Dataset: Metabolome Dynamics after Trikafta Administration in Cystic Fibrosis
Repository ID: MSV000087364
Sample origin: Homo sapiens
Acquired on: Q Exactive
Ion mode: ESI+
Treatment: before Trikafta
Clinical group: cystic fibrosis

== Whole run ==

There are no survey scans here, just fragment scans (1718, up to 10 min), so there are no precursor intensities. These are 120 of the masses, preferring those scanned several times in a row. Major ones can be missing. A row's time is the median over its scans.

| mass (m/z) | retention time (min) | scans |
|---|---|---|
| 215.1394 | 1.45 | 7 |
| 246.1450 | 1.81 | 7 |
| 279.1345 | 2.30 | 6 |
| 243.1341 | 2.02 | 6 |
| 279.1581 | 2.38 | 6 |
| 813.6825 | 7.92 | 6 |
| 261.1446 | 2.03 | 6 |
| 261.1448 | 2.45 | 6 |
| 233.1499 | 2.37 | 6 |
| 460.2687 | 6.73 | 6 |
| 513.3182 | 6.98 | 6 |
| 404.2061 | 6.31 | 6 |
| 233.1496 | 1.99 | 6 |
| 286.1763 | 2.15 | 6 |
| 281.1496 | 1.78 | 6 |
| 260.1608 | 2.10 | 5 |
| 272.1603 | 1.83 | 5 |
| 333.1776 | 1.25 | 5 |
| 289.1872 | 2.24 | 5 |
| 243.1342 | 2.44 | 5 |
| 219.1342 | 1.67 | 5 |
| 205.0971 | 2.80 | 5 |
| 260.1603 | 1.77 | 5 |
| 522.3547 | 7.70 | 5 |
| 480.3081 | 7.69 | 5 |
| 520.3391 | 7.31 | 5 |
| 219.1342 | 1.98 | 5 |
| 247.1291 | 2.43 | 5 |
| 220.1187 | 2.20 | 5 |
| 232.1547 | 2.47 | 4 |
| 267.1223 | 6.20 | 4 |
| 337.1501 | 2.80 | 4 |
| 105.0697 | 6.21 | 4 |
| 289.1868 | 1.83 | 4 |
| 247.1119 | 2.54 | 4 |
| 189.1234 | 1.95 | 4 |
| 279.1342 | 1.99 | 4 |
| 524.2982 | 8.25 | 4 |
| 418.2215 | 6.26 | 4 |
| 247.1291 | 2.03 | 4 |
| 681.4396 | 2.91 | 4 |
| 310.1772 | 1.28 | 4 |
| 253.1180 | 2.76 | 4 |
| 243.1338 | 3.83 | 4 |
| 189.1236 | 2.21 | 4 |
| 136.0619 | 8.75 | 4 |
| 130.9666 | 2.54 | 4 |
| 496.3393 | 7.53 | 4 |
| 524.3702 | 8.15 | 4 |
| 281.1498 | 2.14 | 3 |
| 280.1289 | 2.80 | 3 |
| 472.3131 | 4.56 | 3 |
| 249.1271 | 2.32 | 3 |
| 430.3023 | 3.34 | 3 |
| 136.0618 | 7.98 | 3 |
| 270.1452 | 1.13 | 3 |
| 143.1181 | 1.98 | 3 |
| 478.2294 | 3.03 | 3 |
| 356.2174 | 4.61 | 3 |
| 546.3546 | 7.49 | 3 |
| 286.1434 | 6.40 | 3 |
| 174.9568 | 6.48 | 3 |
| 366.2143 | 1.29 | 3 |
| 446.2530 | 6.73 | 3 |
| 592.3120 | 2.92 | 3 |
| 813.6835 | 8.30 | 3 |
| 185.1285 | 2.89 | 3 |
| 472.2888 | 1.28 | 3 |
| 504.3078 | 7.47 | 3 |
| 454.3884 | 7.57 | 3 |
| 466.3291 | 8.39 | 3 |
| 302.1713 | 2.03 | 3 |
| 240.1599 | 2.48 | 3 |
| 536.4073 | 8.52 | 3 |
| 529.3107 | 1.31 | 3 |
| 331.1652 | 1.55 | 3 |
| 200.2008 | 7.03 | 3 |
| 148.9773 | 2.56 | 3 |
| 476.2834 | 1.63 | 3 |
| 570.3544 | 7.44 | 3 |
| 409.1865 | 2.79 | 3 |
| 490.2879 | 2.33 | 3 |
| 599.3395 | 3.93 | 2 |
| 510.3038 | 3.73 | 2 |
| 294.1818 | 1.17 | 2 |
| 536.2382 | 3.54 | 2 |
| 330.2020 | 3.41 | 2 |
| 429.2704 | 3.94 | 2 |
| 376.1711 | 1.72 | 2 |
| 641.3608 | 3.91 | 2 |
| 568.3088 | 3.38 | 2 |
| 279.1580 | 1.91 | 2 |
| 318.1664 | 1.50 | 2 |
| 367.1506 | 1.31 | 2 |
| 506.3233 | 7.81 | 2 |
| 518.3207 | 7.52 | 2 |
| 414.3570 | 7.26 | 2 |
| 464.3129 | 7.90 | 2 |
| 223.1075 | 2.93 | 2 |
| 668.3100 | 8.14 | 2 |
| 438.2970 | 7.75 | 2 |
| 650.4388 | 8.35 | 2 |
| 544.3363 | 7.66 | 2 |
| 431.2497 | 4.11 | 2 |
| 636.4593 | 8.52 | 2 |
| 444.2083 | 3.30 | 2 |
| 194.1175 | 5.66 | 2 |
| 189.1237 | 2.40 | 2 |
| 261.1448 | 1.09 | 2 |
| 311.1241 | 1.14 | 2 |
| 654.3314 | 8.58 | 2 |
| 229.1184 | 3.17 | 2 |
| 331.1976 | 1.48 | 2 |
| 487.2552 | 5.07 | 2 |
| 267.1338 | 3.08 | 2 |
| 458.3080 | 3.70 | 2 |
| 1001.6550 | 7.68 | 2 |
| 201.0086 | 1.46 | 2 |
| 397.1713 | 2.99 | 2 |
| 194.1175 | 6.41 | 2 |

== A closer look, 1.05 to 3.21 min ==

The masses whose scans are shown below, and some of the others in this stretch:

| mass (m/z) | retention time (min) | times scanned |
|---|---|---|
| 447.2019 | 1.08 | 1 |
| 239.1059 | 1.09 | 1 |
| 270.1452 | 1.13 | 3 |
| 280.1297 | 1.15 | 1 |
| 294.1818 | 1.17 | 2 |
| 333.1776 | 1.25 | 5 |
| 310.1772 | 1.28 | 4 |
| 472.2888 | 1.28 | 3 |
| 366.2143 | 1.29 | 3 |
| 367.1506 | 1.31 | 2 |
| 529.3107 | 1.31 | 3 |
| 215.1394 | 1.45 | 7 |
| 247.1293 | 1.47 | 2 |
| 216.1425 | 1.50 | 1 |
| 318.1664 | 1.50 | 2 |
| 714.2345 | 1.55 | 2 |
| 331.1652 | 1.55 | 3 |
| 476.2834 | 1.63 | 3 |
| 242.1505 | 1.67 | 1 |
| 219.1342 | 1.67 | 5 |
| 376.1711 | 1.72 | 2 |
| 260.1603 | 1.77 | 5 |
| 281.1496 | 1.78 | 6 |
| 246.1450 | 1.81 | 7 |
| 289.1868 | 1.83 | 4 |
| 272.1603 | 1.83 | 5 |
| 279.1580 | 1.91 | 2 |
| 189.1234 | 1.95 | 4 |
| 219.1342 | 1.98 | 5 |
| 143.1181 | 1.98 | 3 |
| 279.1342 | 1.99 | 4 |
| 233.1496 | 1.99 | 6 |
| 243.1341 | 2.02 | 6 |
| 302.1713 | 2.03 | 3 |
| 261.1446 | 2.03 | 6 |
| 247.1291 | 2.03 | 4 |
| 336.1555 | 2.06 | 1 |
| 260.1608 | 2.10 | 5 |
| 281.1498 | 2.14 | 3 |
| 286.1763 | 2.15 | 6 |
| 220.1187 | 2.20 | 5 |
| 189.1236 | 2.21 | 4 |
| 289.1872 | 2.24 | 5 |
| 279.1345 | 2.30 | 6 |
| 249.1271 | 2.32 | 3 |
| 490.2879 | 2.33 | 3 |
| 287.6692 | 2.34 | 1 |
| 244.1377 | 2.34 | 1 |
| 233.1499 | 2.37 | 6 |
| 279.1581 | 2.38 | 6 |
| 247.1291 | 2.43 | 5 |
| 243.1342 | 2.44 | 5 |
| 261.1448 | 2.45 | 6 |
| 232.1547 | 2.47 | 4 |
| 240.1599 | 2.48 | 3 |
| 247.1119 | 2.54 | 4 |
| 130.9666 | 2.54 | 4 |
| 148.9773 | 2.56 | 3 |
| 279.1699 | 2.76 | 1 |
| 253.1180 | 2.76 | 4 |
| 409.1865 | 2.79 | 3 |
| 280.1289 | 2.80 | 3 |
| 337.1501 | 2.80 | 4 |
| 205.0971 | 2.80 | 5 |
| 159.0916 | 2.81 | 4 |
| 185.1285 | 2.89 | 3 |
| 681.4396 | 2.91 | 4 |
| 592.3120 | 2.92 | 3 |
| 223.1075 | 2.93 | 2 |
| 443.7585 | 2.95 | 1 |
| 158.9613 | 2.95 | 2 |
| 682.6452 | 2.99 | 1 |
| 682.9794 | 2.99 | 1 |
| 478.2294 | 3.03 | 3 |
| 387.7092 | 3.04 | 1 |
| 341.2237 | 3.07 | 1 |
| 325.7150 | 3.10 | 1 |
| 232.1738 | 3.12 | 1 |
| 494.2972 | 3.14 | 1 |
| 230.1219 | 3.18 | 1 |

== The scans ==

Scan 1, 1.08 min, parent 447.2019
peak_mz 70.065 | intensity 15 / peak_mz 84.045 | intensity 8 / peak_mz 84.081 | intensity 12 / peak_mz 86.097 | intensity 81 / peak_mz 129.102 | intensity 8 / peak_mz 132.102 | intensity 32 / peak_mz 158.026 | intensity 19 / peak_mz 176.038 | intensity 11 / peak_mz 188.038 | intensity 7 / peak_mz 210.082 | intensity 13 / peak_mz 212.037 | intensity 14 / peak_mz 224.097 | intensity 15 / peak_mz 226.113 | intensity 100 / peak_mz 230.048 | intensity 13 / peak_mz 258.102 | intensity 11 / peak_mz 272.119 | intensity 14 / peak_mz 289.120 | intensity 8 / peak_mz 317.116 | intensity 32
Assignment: By mass alone: 132.102 C6H14NO2+, 129.102 C6H13N2O+, 86.097 C5H12N+, 84.081 C5H10N+, 84.045 C4H6NO+, 70.065 C4H8N+.

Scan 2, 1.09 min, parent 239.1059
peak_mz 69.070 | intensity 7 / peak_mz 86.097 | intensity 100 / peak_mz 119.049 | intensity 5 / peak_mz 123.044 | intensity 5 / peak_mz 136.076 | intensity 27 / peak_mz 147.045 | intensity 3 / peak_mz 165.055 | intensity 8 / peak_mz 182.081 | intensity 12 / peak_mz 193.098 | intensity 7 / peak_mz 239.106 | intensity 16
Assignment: C8H19N2O4S+; most likely C8H18N2O4S as [M+H]+. No structure assigned. Confidence 0.89. Likely class: Carboxylic acids and derivatives. A better scan would help confirm this.
Peaks:
- 239.106 = C8H19N2O4S+ (precursor)
- 136.076 = C8H10NO+
- 123.044 = C7H7O2+
- 119.049 = C8H7O+
- 86.097 = C5H12N+
- 69.070 = C5H9+

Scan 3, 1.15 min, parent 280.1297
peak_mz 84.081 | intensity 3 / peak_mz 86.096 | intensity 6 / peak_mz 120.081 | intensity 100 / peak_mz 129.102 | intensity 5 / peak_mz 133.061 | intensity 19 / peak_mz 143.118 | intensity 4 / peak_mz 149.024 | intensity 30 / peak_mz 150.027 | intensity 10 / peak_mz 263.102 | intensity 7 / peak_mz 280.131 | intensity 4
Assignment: Tentatively Phe-Asn, NC(=O)CC(NC(=O)C(N)Cc1ccccc1)C(=O)O or a related isomer (C13H17N3O4, [M+H]+). Confidence 0.69.
Peaks:
- 280.131 = C13H18N3O4+ (precursor)
- 263.102 = C13H15N2O4+
- 149.024 = C8H5O3+
- 143.118 = C7H15N2O+
- 133.061 = C4H9N2O3+
- 129.102 = C6H13N2O+
- 120.081 = C8H10N+
- 86.096 = C5H12N+

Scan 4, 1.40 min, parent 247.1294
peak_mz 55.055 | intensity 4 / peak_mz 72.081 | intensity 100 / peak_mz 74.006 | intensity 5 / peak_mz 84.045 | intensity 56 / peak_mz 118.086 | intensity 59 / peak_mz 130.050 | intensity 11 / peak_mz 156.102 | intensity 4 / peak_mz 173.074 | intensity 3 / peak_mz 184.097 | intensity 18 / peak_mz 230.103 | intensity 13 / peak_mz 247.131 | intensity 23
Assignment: [M+H]+ of C10H18N2O5, probably gamma-glutamylvaline, CC(C)C(NC(=O)CCC(N)C(=O)O)C(=O)O. Confidence 0.71. Likely class: Carboxylic acids and derivatives.
Peaks:
- 247.131 = C10H19N2O5+ (precursor)
- 184.097 = C9H14NO3+
- 156.102 = C8H14NO2+
- 130.050 = C5H8NO3+ from *C(=O)CCC(N)C(=O)O
- 118.086 = C5H12NO2+ from *NC(C(=O)O)C(C)C
- 84.045 = C4H6NO+
- 72.081 = C4H10N+ valine immonium
Ranked candidates for C10H18N2O5 [M+H]+:
- gamma-glutamylvaline, CC(C)C(NC(=O)CCC(N)C(=O)O)C(=O)O 71%
- 2-amino-5-[[(1S)-1-carboxybutyl]amino]-5-oxopentanoic acid, CCCC(NC(=O)CCC(N)C(=O)O)C(=O)O 4%
- other 25%

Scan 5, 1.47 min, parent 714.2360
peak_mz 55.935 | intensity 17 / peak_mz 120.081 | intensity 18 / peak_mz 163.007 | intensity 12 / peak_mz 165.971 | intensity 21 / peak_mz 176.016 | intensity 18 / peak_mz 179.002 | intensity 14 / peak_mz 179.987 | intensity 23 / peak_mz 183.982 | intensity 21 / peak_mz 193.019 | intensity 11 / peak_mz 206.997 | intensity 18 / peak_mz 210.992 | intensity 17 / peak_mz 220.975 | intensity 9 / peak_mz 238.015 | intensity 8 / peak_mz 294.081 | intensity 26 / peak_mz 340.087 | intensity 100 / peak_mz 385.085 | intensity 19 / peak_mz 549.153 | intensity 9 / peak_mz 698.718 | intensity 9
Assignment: By mass alone: 120.081 C8H10N+.

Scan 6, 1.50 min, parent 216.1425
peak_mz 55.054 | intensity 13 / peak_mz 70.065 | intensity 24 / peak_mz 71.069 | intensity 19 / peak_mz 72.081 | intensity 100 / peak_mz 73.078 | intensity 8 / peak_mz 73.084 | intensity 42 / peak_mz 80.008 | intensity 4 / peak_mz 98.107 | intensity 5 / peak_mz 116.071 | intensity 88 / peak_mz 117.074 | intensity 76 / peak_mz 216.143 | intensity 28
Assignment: [M+H]+ of C10H18N2O3; probably Valylproline, CC(C)C(N)C(=O)N1CCCC1C(=O)O or a near isomer. Confidence 0.71. Likely class: Carboxylic acids and derivatives. What was isolated is the M+1 isotope of that ion.

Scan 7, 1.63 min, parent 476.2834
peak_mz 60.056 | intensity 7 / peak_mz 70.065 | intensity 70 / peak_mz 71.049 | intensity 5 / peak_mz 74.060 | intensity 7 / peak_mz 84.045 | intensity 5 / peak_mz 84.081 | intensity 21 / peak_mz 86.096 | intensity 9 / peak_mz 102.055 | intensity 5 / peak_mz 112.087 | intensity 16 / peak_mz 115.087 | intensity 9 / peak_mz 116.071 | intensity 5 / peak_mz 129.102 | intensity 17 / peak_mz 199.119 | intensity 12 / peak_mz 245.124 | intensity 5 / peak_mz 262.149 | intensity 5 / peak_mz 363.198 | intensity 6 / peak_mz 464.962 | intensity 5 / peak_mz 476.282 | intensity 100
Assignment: By mass alone: 129.102 C6H13N2O+, 116.071 C5H10NO2+, 115.087 C5H11N2O+, 102.055 C4H8NO2+, 86.096 C5H12N+, 84.081 C5H10N+, 84.045 C4H6NO+, 74.060 C3H8NO+, 70.065 C4H8N+.

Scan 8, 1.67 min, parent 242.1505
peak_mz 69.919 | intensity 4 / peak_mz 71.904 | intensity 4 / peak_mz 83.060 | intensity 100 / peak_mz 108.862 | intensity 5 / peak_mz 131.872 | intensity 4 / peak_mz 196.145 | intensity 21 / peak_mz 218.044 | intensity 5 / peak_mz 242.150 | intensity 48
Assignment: C11H20N3O3+; most likely C11H19N3O3 as [M+H]+. No structure assigned. Confidence 0.79. Likely class: Carboxylic acids and derivatives. A better scan would help confirm this.
Peaks:
- 242.150 = C11H20N3O3+ (precursor)
- 196.145 = C10H18N3O+
- 83.060 = C4H7N2+
Ranked candidates for C11H19N3O3 [M+H]+:
- CCC(C)C(NC(=O)C1CCC(N)=N1)C(=O)O (in silico) 8%
- CC(C)CC(NC(=O)C1CCC(N)=N1)C(=O)O (in silico) 7%
- other 85%

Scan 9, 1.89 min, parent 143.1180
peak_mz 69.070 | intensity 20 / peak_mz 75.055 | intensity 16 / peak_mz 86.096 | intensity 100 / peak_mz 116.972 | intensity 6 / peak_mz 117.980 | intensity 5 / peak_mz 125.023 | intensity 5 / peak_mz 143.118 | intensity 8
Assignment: C7H15N2O+; most likely C7H14N2O as [M+H]+. No structure assigned. Confidence 0.84.
Peaks:
- 143.118 = C7H15N2O+ (precursor)
- 86.096 = C5H12N+
- 75.055 = C2H7N2O+
- 69.070 = C5H9+

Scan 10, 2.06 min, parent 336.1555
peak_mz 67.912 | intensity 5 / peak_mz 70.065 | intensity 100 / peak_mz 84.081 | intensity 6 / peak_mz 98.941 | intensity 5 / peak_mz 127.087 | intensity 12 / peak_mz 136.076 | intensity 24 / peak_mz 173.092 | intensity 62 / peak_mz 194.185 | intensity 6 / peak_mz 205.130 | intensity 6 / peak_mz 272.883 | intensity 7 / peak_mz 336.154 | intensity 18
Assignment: [M+H]+ of C16H21N3O5; probably Tyr-Pro-Gly, NC(Cc1ccc(O)cc1)C(=O)N1CCCC1C(=O)NCC(=O)O or a near isomer. Confidence 0.71. Likely class: Carboxylic acids and derivatives.
Peaks:
- 336.154 = C16H22N3O5+ (precursor)
- 173.092 = C7H13N2O3+
- 136.076 = C8H10NO+
- 127.087 = C6H11N2O+
- 84.081 = C5H10N+
- 70.065 = C4H8N+

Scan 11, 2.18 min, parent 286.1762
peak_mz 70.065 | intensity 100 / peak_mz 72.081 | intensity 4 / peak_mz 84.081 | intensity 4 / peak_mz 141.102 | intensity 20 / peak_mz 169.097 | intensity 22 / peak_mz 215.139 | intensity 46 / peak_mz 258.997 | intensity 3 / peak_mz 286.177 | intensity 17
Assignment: Tentatively Ala-Pro-Val, CC(N)C(=O)N1CCCC1C(=O)NC(C(=O)O)C(C)C or a related isomer (C13H23N3O4, [M+H]+). Confidence 0.66. Likely class: Carboxylic acids and derivatives.
Peaks:
- 286.177 = C13H24N3O4+ (precursor)
- 215.139 = C10H19N2O3+
- 169.097 = C8H13N2O2+
- 141.102 = C7H13N2O+
- 84.081 = C5H10N+
- 72.081 = C4H10N+
- 70.065 = C4H8N+

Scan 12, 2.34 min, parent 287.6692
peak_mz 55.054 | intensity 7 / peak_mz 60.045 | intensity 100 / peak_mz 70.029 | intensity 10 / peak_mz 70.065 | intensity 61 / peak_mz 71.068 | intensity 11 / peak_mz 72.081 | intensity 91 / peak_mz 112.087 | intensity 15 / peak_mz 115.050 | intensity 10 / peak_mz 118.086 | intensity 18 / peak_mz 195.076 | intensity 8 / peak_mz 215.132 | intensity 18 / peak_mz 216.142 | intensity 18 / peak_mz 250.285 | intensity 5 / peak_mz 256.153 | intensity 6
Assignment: By mass alone: 72.081 C4H10N+, 70.065 C4H8N+, 70.029 C3H4NO+, 60.045 C2H6NO+, 55.054 C4H7+.

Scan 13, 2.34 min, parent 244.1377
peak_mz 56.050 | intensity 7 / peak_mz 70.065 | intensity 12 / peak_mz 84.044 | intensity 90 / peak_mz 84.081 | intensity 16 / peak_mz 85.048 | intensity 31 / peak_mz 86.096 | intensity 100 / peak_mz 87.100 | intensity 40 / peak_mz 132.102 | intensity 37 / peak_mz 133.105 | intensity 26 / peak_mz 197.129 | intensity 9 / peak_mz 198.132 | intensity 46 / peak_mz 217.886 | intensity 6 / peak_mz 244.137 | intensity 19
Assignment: Best ion formula, uncertain: C11H19N2O4+. What was isolated is the M+1 isotope of that ion. Confidence 0.60.

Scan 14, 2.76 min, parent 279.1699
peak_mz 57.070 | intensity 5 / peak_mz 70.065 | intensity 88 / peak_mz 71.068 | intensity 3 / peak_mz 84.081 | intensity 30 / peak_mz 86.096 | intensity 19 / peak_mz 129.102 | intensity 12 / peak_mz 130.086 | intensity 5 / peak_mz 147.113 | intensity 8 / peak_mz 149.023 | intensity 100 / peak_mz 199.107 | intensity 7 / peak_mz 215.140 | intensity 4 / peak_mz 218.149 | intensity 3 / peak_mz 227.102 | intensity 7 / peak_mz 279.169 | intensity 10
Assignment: Candidate ion formulas, none certain: C15H23N2O3+ 0.54. The first would be C15H22N2O3 as [M+H]+. Under C15H23N2O3+: fragment formulas: 199.107 C9H15N2O3+, 149.023 C8H5O3+, 147.113 C6H15N2O2+, 130.086 C6H12NO2+, 129.102 C6H13N2O+, 86.096 C5H12N+, 84.081 C5H10N+, 70.065 C4H8N+, 57.070 C4H9+.

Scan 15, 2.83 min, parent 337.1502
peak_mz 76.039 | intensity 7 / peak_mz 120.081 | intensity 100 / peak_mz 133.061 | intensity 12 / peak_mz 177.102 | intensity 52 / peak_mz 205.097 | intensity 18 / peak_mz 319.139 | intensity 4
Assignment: Tentatively NCC(=O)NC(Cc1ccccc1)C(=O)NCC(=O)NCC(=O)O or a related isomer (C15H20N4O5, [M+H]+). Confidence 0.68.
Peaks:
- 319.139 = C15H19N4O4+
- 205.097 = C11H13N2O2+
- 177.102 = C10H13N2O+
- 133.061 = C4H9N2O3+
- 120.081 = C8H10N+
- 76.039 = C2H6NO2+

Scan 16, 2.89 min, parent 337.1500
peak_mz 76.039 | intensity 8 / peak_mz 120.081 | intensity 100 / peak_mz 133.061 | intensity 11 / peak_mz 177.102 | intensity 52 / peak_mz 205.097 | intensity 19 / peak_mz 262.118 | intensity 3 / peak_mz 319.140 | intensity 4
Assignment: Tentatively NCC(=O)NC(Cc1ccccc1)C(=O)NCC(=O)NCC(=O)O or a related isomer (C15H20N4O5, [M+H]+). Confidence 0.68. Likely class: Polypeptides.
Peaks:
- 205.097 = C11H13N2O2+
- 177.102 = C10H13N2O+
- 133.061 = C4H9N2O3+
- 120.081 = C8H10N+
- 76.039 = C2H6NO2+

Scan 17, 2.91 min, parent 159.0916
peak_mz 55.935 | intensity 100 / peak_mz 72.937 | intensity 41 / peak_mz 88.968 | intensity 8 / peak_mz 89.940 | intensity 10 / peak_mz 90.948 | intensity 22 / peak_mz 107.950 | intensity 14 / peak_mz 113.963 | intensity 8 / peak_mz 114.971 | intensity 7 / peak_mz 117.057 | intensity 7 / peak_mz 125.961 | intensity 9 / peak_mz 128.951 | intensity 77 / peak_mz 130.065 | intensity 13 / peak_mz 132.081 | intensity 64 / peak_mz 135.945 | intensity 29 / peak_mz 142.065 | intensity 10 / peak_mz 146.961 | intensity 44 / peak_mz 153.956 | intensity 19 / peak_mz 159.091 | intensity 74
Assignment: Likely inorganic or metal-containing ion. Confidence 0.80.

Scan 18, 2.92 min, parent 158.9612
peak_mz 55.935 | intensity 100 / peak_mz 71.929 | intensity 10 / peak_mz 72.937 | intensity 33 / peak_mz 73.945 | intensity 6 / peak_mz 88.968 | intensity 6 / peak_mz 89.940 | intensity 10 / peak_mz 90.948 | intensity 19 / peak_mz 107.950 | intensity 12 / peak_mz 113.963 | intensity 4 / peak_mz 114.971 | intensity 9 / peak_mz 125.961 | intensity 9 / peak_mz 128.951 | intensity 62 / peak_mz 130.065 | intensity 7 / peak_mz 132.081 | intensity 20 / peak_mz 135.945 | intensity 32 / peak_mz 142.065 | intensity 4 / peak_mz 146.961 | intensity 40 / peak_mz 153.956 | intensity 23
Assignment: Likely inorganic or metal-containing ion. Confidence 0.80.

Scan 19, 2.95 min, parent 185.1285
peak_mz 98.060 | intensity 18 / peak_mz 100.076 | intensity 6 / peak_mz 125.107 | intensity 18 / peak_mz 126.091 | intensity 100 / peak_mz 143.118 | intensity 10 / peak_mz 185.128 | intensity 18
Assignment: [M+H]+ of C9H16N2O2, probably N-[3-(2-oxopyrrolidin-1-yl)propyl]acetamide, CC(=O)NCCCN1CCCC1=O. Confidence 0.77. Likely class: Pyrrolidines.
Peaks:
- 185.128 = C9H17N2O2+ (precursor)
- 143.118 = C7H15N2O+
- 126.091 = C7H12NO+ from *CCCN1CCCC1=O
- 125.107 = C7H13N2+
- 100.076 = C5H10NO+
- 98.060 = C5H8NO+
Ranked candidates for C9H16N2O2 [M+H]+:
- N-[3-(2-oxopyrrolidin-1-yl)propyl]acetamide, CC(=O)NCCCN1CCCC1=O 77%
- other 23%

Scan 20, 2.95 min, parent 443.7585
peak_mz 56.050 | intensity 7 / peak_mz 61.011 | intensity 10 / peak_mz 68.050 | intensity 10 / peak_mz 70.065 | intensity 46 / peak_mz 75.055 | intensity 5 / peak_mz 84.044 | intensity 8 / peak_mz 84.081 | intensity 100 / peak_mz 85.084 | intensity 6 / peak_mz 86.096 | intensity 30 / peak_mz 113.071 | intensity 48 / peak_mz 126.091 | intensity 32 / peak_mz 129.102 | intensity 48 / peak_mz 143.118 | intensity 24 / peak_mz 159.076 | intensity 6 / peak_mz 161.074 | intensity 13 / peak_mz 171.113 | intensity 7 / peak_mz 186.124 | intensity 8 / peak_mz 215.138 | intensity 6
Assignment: By mass alone: 159.076 C6H11N2O3+, 113.071 C5H9N2O+, 86.096 C5H12N+, 84.081 C5H10N+, 84.044 C4H6NO+, 75.055 C2H7N2O+, 70.065 C4H8N+, 68.050 C4H6N+, 56.050 C3H6N+.

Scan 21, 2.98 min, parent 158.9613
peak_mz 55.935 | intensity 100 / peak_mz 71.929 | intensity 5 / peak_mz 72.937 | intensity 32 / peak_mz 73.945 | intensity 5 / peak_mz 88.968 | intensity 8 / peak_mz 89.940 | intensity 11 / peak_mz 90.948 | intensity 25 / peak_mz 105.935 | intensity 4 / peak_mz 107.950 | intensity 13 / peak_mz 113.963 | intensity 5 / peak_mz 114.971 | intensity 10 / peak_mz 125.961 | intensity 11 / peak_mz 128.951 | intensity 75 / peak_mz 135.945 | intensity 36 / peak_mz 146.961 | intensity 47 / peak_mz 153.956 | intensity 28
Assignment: Likely salt cluster ion. Confidence 0.80.

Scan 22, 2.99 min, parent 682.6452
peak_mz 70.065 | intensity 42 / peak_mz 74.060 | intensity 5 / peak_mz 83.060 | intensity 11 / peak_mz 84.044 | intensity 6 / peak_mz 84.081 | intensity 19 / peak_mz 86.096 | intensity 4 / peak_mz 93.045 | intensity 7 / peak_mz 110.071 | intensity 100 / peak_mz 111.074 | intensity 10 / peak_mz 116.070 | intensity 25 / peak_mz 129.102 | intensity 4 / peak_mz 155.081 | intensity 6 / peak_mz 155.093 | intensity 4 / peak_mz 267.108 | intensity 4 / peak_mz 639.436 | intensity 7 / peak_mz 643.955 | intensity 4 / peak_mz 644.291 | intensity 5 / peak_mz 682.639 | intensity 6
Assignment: By mass alone: 116.070 C5H10NO2+, 93.045 C5H5N2+, 84.081 C5H10N+, 84.044 C4H6NO+, 83.060 C4H7N2+, 74.060 C3H8NO+, 70.065 C4H8N+. Candidate ion formulas, none certain: C41H84N3O4+ 0.18.

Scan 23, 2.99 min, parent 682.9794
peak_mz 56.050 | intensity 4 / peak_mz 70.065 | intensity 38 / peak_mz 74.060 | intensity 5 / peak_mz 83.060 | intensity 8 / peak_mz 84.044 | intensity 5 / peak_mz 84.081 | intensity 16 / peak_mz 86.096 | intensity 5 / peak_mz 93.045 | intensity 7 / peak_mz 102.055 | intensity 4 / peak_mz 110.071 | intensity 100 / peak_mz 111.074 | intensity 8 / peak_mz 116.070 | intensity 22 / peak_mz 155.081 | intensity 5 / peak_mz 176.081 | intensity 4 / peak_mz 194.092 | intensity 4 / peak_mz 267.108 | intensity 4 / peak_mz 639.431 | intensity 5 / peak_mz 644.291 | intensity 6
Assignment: By mass alone: 116.070 C5H10NO2+, 93.045 C5H5N2+, 84.081 C5H10N+, 83.060 C4H7N2+, 74.060 C3H8NO+, 70.065 C4H8N+.

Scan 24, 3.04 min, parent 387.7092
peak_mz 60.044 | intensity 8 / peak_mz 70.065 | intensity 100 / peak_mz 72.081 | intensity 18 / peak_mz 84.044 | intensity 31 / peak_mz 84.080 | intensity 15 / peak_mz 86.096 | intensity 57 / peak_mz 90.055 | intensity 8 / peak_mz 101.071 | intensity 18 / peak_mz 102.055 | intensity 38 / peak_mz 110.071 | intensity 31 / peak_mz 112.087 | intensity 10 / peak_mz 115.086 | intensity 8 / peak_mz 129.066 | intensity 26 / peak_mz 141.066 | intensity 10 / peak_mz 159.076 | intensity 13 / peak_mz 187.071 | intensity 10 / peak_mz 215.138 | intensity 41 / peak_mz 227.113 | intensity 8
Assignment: By mass alone: 159.076 C6H11N2O3+, 141.066 C6H9N2O2+, 129.066 C5H9N2O2+, 115.086 C5H11N2O+, 112.087 C5H10N3+, 102.055 C4H8NO2+, 101.071 C4H9N2O+, 90.055 C3H8NO2+, 86.096 C5H12N+, 84.080 C5H10N+, 84.044 C4H6NO+, 72.081 C4H10N+, 70.065 C4H8N+, 60.044 C2H6NO+.

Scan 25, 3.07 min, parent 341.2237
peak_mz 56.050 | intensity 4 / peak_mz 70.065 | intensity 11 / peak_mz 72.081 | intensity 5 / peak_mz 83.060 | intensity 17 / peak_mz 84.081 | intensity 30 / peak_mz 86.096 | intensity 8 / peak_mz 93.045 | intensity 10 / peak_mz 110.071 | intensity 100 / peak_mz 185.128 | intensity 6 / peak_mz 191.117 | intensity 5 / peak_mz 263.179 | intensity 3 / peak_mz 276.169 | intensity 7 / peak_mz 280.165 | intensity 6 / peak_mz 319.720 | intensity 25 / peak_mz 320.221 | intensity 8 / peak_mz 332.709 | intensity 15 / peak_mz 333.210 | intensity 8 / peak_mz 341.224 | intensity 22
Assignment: By mass alone: 93.045 C5H5N2+, 86.096 C5H12N+, 84.081 C5H10N+, 83.060 C4H7N2+, 70.065 C4H8N+.

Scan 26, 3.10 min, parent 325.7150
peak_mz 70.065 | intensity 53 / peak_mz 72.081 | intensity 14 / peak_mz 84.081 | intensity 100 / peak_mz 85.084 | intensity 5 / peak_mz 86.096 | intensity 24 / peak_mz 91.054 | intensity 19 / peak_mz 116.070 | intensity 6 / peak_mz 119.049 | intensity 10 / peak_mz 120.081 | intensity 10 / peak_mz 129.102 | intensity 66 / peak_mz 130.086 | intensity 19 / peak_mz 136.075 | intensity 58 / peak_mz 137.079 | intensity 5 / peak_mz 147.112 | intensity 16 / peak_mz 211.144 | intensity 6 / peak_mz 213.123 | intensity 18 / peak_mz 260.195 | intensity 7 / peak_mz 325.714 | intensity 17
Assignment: By mass alone: 120.081 C8H10N+, 116.070 C5H10NO2+, 91.054 C7H7+, 86.096 C5H12N+, 84.081 C5H10N+, 72.081 C4H10N+, 70.065 C4H8N+.

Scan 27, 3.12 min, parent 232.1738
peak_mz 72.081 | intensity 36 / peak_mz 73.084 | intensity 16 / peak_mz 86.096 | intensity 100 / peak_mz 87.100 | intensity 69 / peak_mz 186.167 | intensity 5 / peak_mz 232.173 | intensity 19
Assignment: Tentatively ValylIsoleucine, CCC(C)C(NC(=O)C(N)C(C)C)C(=O)O or a related isomer (C11H22N2O3, [M+H]+). Confidence 0.51. Likely class: Carboxylic acids and derivatives. What was isolated is the M+1 isotope of that ion.

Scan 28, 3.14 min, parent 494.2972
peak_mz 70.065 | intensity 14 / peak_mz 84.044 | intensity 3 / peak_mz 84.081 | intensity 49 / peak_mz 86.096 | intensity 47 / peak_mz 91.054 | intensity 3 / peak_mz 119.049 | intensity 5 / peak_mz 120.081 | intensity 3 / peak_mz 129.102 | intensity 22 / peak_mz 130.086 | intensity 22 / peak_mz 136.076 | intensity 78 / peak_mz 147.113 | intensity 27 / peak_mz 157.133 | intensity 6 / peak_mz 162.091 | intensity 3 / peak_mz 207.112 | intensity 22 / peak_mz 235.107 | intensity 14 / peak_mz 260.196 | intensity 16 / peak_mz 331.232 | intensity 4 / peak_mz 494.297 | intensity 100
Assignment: By mass alone: 147.113 C6H15N2O2+, 130.086 C6H12NO2+, 86.096 C5H12N+, 84.081 C5H10N+, 70.065 C4H8N+. Candidate ion formulas, none certain: C24H40N5O6+ 0.09.

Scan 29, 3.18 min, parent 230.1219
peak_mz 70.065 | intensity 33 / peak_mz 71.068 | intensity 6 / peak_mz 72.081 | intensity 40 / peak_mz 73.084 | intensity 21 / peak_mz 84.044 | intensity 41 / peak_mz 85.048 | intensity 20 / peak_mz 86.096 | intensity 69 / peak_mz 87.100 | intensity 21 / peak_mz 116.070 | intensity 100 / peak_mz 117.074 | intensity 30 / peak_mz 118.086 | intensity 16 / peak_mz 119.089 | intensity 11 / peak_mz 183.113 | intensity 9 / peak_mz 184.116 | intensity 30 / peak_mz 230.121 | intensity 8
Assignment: C10H17N2O4+; most likely C10H16N2O4 as [M+H]+. No structure assigned. Confidence 0.84. Likely class: Carboxylic acids and derivatives. What was isolated is the M+1 isotope of that ion.

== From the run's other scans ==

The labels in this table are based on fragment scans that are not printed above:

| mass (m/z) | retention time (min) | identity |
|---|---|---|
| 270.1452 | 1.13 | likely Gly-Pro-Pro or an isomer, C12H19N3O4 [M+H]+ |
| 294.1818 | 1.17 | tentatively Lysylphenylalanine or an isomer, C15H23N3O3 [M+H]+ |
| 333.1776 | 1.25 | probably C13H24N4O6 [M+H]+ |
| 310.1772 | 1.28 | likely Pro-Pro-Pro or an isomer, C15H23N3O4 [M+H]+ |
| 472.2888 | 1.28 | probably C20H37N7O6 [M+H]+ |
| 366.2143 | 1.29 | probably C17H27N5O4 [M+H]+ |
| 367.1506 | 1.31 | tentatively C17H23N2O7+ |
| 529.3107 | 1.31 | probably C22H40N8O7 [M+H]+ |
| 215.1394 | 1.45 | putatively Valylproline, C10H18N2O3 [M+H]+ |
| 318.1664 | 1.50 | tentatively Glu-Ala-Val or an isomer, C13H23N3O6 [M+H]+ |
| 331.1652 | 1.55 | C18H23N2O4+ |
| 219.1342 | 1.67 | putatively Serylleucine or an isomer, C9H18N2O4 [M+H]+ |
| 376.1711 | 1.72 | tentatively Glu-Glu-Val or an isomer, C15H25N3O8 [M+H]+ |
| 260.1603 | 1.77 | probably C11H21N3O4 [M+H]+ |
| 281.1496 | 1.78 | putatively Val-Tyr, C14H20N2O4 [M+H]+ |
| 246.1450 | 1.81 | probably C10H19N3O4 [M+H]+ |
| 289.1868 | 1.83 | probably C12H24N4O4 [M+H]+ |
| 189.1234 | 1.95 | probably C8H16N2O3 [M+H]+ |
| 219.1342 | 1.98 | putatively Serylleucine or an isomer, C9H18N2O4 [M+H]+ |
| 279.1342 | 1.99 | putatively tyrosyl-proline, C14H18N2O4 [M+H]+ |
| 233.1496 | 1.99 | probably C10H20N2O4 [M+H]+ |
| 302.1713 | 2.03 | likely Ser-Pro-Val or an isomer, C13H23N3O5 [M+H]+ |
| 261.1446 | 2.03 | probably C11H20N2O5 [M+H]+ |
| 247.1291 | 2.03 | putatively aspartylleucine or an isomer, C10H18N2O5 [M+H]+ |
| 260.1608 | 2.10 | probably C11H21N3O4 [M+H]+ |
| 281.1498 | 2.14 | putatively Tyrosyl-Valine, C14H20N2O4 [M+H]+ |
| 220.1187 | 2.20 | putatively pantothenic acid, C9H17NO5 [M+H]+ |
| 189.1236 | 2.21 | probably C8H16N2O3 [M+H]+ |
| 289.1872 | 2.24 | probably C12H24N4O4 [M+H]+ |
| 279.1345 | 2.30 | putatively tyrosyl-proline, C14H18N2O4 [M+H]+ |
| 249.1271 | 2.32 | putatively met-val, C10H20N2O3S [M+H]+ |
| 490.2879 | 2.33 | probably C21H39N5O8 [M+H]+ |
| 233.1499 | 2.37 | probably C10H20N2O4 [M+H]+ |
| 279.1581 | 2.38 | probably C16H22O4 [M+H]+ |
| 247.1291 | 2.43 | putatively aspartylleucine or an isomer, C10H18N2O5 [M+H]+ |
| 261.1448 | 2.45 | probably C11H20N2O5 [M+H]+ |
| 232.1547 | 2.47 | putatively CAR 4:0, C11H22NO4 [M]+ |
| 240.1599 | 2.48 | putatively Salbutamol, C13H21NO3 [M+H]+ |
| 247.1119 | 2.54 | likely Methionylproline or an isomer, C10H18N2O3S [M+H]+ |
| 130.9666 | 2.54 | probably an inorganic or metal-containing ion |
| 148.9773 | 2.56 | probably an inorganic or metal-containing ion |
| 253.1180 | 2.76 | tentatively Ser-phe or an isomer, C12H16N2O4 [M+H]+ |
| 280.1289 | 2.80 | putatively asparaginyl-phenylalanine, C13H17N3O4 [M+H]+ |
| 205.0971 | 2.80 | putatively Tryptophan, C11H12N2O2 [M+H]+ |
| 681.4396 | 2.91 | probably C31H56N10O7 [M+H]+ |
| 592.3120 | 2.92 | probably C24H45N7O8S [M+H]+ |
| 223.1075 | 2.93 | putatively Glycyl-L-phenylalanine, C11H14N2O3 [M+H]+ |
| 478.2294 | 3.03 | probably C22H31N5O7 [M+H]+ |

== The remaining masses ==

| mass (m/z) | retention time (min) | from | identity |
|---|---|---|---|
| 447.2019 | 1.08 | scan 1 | unknown |
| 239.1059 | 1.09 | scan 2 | probably C8H18N2O4S [M+H]+ |
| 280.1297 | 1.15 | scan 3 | tentatively Phe-Asn or an isomer, C13H17N3O4 [M+H]+ |
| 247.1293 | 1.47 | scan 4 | likely gamma-glutamylvaline, C10H18N2O5 [M+H]+ |
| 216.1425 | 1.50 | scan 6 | perhaps an isotope peak of C10H19N2O3+ |
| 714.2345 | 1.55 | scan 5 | unknown |
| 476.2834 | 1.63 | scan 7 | unknown |
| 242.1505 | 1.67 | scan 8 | probably C11H19N3O3 [M+H]+ |
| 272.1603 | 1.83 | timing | probably [M+H-NH3]+ of the molecule that gives 289.1868 (C12H24N4O4) |
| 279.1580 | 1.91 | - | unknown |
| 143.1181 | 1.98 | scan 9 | probably C7H14N2O [M+H]+ |
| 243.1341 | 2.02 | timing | probably [M+H-H2O]+ of the molecule that gives 261.1446 (C11H20N2O5) |
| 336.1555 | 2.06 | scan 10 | likely Tyr-Pro-Gly or an isomer, C16H21N3O5 [M+H]+ |
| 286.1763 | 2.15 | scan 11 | tentatively Ala-Pro-Val or an isomer, C13H23N3O4 [M+H]+ |
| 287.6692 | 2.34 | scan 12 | unknown |
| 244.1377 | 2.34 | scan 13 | perhaps an isotope peak of C11H19N2O4+ |
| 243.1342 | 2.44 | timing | probably [M+H-H2O]+ of the molecule that gives 261.1448 (C11H20N2O5) |
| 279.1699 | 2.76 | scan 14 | unknown |
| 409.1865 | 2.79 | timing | probably [2M+H]+ of the molecule that gives 205.0971 (putatively Tryptophan) |
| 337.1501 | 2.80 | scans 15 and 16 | tentatively NCC(=O)NC(Cc1ccccc1)C(=O)NCC(=O)NCC(=O)O or an isomer, C15H20N4O5 [M+H]+ |
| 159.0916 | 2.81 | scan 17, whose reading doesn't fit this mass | unknown |
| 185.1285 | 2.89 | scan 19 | likely N-[3-(2-oxopyrrolidin-1-yl)propyl]acetamide, C9H16N2O2 [M+H]+ |
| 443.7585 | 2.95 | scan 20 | unknown |
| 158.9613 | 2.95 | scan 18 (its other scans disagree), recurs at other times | probably an inorganic or metal-containing ion (perhaps background, or a peak's tail) |
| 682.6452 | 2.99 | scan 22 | unknown |
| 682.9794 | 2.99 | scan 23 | unknown |
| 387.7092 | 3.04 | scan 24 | unknown |
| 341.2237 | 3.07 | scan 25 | unknown |
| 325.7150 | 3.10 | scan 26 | unknown |
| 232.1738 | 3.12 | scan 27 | perhaps an isotope peak of C11H23N2O3+ |
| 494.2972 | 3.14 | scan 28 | unknown |
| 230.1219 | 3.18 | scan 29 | perhaps an isotope peak of C10H17N2O4+ |

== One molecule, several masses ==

- At 1.83 min, 2 masses probably come from one molecule, C12H24N4O4: 289.1868 [M+H]+ and 272.1603 [M+H-NH3]+.
- At 2.03 min, 2 masses probably come from one molecule, C11H20N2O5: 261.1446 [M+H]+ and 243.1341 [M+H-H2O]+.
- At 2.45 min, 2 masses probably come from one molecule, C11H20N2O5: 261.1448 [M+H]+ and 243.1342 [M+H-H2O]+.
- At 2.80 min, 2 masses probably come from one molecule, putatively Tryptophan (C11H12N2O2): 205.0971 [M+H]+ and 409.1865 [2M+H]+.